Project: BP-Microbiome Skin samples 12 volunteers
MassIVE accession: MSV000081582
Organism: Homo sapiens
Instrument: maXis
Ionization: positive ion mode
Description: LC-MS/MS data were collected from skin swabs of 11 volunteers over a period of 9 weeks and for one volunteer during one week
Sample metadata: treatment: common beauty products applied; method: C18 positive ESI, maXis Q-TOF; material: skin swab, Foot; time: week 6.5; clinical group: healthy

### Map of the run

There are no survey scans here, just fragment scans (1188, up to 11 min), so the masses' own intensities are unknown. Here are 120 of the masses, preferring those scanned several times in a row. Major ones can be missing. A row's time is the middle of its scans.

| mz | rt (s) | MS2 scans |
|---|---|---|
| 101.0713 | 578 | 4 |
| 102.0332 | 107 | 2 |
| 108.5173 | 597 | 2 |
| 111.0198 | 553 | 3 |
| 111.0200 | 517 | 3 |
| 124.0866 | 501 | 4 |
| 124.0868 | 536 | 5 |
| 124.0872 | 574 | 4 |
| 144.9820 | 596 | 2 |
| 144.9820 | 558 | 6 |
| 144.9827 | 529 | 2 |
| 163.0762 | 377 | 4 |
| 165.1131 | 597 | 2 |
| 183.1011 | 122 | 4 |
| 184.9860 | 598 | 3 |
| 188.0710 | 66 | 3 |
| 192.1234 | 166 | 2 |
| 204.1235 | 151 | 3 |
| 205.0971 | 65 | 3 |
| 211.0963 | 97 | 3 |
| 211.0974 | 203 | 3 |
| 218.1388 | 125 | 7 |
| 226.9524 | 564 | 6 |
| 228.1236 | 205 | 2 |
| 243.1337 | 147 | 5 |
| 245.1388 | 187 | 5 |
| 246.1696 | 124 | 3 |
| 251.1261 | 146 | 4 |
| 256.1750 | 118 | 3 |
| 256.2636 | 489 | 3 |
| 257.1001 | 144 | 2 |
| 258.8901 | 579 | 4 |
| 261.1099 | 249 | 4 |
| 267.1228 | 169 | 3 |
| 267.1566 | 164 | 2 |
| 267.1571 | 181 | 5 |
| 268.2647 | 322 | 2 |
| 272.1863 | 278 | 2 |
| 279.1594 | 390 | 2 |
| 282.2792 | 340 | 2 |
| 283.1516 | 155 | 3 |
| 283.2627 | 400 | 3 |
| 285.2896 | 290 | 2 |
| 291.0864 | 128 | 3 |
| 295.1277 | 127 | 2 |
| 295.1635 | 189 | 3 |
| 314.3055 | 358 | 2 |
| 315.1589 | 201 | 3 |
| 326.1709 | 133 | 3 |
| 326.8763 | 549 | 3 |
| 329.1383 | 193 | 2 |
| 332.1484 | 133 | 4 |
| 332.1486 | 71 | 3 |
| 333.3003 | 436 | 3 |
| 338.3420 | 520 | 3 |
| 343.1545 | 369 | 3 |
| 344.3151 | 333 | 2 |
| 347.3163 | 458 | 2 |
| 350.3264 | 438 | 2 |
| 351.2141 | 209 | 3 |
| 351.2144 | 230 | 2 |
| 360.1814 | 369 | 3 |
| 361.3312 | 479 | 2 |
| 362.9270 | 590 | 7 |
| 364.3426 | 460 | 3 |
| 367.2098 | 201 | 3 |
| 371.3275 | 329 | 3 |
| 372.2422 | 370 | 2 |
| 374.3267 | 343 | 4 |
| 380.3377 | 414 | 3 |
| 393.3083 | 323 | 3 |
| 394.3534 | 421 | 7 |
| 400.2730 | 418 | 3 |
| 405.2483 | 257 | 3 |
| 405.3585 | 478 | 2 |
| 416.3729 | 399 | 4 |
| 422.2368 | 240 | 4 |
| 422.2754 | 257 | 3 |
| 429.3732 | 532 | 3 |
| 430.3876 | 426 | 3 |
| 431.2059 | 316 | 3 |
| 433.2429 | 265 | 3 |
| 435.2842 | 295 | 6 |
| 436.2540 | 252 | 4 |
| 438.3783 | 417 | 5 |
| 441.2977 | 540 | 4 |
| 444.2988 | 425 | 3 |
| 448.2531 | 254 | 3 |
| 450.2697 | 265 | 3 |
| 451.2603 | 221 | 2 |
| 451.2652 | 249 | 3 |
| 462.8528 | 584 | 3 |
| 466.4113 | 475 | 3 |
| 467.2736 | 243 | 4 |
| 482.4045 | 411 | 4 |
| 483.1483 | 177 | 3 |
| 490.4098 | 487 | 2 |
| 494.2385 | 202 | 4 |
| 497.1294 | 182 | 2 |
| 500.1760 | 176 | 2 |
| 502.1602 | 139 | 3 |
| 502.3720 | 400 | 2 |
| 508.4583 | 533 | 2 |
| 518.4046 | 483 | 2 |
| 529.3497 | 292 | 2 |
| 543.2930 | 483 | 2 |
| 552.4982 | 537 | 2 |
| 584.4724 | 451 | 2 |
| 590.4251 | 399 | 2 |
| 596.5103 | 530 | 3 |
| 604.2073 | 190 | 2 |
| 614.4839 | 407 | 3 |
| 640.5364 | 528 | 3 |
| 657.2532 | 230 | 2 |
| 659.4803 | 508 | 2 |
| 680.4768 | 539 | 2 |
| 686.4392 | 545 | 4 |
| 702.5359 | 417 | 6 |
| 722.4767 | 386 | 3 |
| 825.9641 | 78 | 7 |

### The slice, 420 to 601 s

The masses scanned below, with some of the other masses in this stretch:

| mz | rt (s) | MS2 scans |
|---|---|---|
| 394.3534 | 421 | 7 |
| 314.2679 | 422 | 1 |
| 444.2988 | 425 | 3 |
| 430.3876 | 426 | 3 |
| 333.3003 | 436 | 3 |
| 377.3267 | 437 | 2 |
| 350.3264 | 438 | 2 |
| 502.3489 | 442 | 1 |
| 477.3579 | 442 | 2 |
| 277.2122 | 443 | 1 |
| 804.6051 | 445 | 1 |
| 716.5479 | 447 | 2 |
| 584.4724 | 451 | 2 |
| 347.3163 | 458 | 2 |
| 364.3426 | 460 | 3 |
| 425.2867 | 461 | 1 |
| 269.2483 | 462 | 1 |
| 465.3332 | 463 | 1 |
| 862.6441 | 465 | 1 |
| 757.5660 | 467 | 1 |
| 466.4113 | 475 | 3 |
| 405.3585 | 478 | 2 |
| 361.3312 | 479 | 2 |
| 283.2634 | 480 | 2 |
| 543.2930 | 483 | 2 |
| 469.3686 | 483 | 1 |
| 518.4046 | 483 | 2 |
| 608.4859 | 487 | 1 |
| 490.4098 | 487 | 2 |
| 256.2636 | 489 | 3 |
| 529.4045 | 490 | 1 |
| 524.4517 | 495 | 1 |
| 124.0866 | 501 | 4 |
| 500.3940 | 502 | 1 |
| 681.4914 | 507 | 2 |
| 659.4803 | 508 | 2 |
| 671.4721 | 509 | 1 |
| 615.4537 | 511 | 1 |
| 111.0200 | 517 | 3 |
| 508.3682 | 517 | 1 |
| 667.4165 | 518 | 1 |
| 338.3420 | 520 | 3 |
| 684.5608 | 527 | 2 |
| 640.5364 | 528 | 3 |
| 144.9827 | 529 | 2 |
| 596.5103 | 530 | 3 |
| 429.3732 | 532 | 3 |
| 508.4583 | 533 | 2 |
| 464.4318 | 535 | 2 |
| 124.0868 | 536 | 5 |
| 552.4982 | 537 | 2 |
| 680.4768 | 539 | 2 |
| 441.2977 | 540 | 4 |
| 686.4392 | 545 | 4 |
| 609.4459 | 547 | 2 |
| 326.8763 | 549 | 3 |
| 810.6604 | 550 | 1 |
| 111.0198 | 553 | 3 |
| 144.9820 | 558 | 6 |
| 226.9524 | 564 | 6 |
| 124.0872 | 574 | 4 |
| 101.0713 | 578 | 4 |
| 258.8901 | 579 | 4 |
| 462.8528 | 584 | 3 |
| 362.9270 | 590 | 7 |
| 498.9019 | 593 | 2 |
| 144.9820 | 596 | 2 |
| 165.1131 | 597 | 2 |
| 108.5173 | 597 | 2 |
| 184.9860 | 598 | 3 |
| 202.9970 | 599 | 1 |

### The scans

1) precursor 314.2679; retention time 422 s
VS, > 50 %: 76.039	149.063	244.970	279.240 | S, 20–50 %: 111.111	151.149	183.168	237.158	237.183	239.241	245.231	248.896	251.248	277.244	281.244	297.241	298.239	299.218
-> Losses from the precursor: NH3 to 297.241. Small ions: 151.149 C11H19+, 76.039 C2H6NO2+.

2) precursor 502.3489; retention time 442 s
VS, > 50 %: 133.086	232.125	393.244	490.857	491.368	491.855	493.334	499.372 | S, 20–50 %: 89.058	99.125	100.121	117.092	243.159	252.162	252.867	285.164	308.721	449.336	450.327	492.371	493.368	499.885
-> Ion formula probably C24H53ClNO7+. This spectrum alone may not be enough to confirm it. Some main peaks are unassigned, so the spectrum may be mixed.

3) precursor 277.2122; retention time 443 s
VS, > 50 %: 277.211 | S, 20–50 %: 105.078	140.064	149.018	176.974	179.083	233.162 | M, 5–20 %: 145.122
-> Ion formula C16H30NaO2+; adduct and structure open. Another ion of the same compound would help confirm this. Some main peaks are unassigned, so the spectrum may be mixed.

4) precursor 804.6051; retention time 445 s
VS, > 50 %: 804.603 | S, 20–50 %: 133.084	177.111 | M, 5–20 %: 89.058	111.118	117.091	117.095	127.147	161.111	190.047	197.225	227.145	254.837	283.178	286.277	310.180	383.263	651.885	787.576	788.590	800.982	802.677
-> Losses from the precursor: NH3 to 787.576. Small ions: 127.147 C9H19+, 111.118 C8H15+, 89.058 C4H9O2+. Often a marker: 89.058 (polyethylene glycol unit); isomers are possible.

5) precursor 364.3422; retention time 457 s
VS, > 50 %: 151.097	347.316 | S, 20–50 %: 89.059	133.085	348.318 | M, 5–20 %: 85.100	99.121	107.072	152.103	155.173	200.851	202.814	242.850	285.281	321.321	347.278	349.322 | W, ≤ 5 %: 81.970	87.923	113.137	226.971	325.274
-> C20H46NO4+; most likely C20H42O4 as [M+NH4]+. No structure assigned. Class: Organooxygen compounds.
Annotated peaks:
  85.100 C6H13+
  151.097 C6H15O4+
  285.281 C18H37O2+
  347.316 C20H43O4+
Chance of each structure for C20H42O4 [M+NH4]+:
  2-[2-(2-tetradecoxyethoxy)ethoxy]ethanol, CCCCCCCCCCCCCCOCCOCCOCCO (0.47)
  none of these (0.53)

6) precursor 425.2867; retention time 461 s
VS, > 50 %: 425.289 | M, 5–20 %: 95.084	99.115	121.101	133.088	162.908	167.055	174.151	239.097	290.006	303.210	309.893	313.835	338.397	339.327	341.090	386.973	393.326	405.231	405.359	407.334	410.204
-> Ion formula probably C22H42NaO6+. Another ion of the same compound would help confirm this. Some main peaks are unassigned, so the spectrum may be mixed.

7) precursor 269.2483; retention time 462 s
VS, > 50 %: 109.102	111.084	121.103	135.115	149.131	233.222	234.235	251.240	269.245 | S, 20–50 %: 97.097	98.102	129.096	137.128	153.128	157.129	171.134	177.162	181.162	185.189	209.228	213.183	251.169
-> Ion formula probably C17H33O2+. Some main peaks are unassigned, so the spectrum may be mixed.

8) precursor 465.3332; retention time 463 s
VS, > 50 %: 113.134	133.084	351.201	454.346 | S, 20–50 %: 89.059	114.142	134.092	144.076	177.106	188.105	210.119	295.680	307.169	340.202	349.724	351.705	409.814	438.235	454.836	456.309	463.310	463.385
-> Small ions: 144.076 C5H10N3O2+, 113.134 C8H17+, 89.059 C4H9O2+. Often a marker: 89.059 (polyethylene glycol unit); isomers are possible.

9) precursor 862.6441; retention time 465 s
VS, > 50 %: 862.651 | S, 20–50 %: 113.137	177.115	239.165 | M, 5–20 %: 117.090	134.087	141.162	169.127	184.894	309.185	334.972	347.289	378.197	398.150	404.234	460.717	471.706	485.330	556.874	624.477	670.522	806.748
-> Small ions: 141.162 C10H21+.

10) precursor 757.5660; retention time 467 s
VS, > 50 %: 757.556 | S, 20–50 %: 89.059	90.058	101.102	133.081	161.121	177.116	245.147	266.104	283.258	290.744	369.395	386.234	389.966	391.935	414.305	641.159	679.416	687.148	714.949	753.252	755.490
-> Ion formula probably C39H81O13+. Another ion of the same compound would help confirm this. Some main peaks are unassigned, so the spectrum may be mixed.

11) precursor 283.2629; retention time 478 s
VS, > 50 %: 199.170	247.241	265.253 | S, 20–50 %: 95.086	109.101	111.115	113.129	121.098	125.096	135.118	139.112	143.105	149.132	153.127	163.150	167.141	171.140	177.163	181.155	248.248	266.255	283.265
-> Ion formula C18H35O2+; adduct and structure open. May be an in-source fragment.
Annotated peaks:
  95.086 C7H11+
  109.101 C8H13+
  111.115 C8H15+
  125.096 C8H13O+
  135.118 C10H15+
  139.112 C9H15O+
  143.105 C8H15O2+
  149.132 C11H17+
  153.127 C10H17O+
  199.170 C12H23O2+
  247.241 C18H31+
  265.253 C18H33O+
  283.265 C18H35O2+ (precursor)

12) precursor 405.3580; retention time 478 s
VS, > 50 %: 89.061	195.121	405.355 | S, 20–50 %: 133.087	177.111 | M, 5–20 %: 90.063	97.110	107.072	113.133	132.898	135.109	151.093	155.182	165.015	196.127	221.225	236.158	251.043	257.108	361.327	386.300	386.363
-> C23H49O5+; most likely C23H48O5 as [M+H]+. No structure assigned. This scan alone may not settle the call.
Annotated peaks:
  113.133 C8H17+
  195.121 C8H19O5+
  221.225 C16H29+
  405.355 C23H49O5+ (precursor)

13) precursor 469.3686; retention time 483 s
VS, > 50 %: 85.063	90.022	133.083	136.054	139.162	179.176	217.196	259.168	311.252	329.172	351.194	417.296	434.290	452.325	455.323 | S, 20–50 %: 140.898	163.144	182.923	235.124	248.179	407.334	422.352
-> Ion formula probably C31H49O3+. Some main peaks are unassigned, so the spectrum may be mixed.

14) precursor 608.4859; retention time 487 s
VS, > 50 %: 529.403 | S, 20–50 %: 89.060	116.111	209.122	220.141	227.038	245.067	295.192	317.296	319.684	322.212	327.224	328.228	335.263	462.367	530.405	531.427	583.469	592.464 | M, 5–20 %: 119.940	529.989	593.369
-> Ion formula probably C34H67NNaO6+. Another ion of the same compound would help confirm this. Some main peaks are unassigned, so the spectrum may be mixed.

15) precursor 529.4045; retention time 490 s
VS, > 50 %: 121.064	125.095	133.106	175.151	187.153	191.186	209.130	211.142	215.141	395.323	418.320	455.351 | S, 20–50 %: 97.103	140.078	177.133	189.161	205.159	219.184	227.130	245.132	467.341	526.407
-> Ion formula probably C28H58NaO7+. Another ion of the same compound would help confirm this. Some main peaks are unassigned, so the spectrum may be mixed.

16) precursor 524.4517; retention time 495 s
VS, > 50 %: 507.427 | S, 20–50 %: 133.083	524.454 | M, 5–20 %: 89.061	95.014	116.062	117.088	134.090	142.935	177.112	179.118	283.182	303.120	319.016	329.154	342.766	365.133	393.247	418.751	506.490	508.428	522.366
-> Tentatively CCCCCCCCCCCCCCCCOCCOCCOCCOCCOCCOCCO or a related isomer (C28H58O7, [M+NH4]+). Some main peaks are unassigned, so the spectrum may be mixed.

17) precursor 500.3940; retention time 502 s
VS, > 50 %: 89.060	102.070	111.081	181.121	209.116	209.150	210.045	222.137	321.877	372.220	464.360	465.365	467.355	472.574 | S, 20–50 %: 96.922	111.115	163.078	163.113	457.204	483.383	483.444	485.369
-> Small ions: 163.113 C11H15O+, 111.081 C7H11O+, 89.060 C4H9O2+. Often a marker: 89.060 (polyethylene glycol unit); isomers are possible.

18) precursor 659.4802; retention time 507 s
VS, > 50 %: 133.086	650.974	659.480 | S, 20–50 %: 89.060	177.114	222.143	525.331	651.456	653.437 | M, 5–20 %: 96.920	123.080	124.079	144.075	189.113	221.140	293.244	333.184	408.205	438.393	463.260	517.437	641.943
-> Small ions: 144.075 C5H10N3O2+, 89.060 C4H9O2+. Often a marker: 89.060 (polyethylene glycol unit); isomers are possible.

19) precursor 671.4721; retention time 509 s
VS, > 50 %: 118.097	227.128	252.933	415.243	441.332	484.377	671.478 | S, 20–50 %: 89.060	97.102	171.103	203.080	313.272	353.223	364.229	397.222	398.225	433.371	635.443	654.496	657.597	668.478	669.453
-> Ion formula probably C37H67O10+. This spectrum alone may not be enough to confirm it.

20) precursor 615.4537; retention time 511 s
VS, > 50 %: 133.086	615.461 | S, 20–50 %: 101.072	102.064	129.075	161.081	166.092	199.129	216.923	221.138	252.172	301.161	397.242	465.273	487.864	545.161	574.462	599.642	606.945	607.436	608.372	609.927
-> Small ions: 101.072 C4H9N2O+.

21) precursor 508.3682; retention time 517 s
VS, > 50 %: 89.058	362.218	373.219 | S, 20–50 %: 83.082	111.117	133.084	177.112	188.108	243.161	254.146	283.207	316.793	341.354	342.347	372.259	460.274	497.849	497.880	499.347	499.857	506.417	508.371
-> Small ions: 111.117 C8H15+, 89.058 C4H9O2+. Often a marker: 89.058 (polyethylene glycol unit); isomers are possible.

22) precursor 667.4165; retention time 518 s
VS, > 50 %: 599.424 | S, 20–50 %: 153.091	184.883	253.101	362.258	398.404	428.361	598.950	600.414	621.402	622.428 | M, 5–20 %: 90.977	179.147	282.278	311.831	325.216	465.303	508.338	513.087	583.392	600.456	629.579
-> Unassigned.

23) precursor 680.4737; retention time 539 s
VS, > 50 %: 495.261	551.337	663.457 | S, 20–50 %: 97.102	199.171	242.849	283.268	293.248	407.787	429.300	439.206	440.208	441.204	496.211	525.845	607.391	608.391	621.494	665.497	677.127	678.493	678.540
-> Ion formula probably C42H67NO4P+. This scan alone may not settle the call.

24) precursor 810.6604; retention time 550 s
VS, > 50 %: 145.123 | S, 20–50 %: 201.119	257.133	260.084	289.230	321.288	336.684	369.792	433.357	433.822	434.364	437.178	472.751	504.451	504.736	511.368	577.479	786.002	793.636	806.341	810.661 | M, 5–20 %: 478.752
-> Ion formula probably C51H88NO6+. Some main peaks are unassigned, so the spectrum may be mixed.

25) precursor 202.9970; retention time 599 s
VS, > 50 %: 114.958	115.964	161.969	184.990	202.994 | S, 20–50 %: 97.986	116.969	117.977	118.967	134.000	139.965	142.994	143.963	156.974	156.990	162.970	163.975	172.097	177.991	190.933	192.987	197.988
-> Losses from the precursor: CH2O2 to 156.990.

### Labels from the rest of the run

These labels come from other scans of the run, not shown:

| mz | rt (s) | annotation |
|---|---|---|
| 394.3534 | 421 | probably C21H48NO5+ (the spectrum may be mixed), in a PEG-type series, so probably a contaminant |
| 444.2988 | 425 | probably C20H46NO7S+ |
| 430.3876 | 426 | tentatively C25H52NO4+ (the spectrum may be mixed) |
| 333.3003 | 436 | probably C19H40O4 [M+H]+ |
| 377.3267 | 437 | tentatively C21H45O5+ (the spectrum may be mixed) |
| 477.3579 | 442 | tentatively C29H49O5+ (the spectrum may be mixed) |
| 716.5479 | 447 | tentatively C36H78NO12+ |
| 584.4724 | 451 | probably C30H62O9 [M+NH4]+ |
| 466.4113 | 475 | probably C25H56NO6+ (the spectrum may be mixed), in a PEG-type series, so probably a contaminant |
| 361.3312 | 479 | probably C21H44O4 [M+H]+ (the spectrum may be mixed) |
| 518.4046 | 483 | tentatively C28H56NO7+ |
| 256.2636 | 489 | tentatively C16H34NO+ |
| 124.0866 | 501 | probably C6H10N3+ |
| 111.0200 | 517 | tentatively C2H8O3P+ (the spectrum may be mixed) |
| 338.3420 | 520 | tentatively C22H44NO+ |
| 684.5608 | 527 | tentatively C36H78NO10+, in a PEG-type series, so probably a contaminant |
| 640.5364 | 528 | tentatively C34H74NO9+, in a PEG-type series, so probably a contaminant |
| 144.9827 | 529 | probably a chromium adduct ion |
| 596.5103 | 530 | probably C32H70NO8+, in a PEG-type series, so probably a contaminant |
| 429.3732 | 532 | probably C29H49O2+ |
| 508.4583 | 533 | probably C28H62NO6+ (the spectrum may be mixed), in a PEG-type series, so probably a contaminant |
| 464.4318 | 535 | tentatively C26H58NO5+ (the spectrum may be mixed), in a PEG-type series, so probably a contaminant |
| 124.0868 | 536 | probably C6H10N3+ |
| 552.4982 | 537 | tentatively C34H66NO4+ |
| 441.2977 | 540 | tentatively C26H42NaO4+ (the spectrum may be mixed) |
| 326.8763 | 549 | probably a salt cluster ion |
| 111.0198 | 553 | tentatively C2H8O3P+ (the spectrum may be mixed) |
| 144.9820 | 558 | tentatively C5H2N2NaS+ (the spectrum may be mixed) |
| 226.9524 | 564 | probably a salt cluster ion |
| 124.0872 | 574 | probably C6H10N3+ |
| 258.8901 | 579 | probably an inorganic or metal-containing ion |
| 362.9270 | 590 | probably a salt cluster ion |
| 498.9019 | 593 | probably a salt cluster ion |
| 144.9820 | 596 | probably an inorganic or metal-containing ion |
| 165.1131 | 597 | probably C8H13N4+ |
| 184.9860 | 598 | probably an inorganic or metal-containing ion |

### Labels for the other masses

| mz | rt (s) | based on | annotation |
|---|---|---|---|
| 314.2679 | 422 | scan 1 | unlabelled |
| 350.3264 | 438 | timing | probably [M+NH4]+ of the molecule that gives 333.3003 (C19H40O4) |
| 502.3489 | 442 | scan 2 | tentatively C24H53ClNO7+ (the spectrum may be mixed) |
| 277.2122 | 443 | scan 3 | probably C16H30NaO2+ (the spectrum may be mixed) |
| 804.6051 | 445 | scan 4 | unlabelled |
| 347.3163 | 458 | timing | probably [M+H]+ of the molecule that gives 364.3426 (C20H42O4) |
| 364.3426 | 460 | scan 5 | probably C20H42O4 [M+NH4]+ |
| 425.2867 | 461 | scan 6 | tentatively C22H42NaO6+ (the spectrum may be mixed) |
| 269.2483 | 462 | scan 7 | tentatively C17H33O2+ (the spectrum may be mixed) |
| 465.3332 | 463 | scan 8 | unlabelled |
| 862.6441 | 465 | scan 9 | unlabelled |
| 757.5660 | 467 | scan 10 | tentatively C39H81O13+ (the spectrum may be mixed) |
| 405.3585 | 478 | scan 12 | probably C23H48O5 [M+H]+ |
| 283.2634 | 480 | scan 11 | C18H35O2+ |
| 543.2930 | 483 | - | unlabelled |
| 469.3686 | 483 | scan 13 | tentatively C31H49O3+ (the spectrum may be mixed) |
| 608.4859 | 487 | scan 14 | tentatively C34H67NNaO6+ (the spectrum may be mixed) |
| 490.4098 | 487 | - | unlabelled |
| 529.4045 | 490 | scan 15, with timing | probably [M+Na]+ of the molecule that gives 524.4517 (tentatively CCCCCCCCCCCCCCCCOCCOCCOCCOCCOCCOCCO or an isomer), usually a lab contaminant |
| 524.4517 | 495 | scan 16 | tentatively CCCCCCCCCCCCCCCCOCCOCCOCCOCCOCCOCCO or an isomer, C28H58O7 [M+NH4]+ (the spectrum may be mixed), usually a lab contaminant |
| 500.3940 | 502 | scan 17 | unlabelled |
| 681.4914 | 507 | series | probably an ethoxylated polymer, one of a series 44.026 Da apart in neutral mass |
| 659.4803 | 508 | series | probably an ethoxylated polymer, one of a series 44.026 Da apart in neutral mass |
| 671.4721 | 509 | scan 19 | tentatively C37H67O10+ |
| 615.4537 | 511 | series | probably an ethoxylated polymer, one of a series 44.026 Da apart in neutral mass |
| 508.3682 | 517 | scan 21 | unlabelled |
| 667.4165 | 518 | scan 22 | unlabelled |
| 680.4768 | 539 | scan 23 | tentatively C42H67NO4P+ |
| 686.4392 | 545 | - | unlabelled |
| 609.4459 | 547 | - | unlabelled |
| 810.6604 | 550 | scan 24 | tentatively C51H88NO6+ (the spectrum may be mixed) |
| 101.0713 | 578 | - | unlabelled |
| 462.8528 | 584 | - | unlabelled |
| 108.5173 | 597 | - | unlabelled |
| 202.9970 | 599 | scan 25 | unlabelled |

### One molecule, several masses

- At 436 s, 2 masses probably come from one molecule, C19H40O4: 333.3003 [M+H]+ and 350.3264 [M+NH4]+.
- At 460 s, 2 masses probably come from one molecule, C20H42O4: 364.3426 [M+NH4]+ and 347.3163 [M+H]+.
- At 495 s, 2 masses probably come from one molecule, tentatively CCCCCCCCCCCCCCCCOCCOCCOCCOCCOCCOCCO or an isomer (C28H58O7), usually a lab contaminant: 524.4517 [M+NH4]+ and 529.4045 [M+Na]+.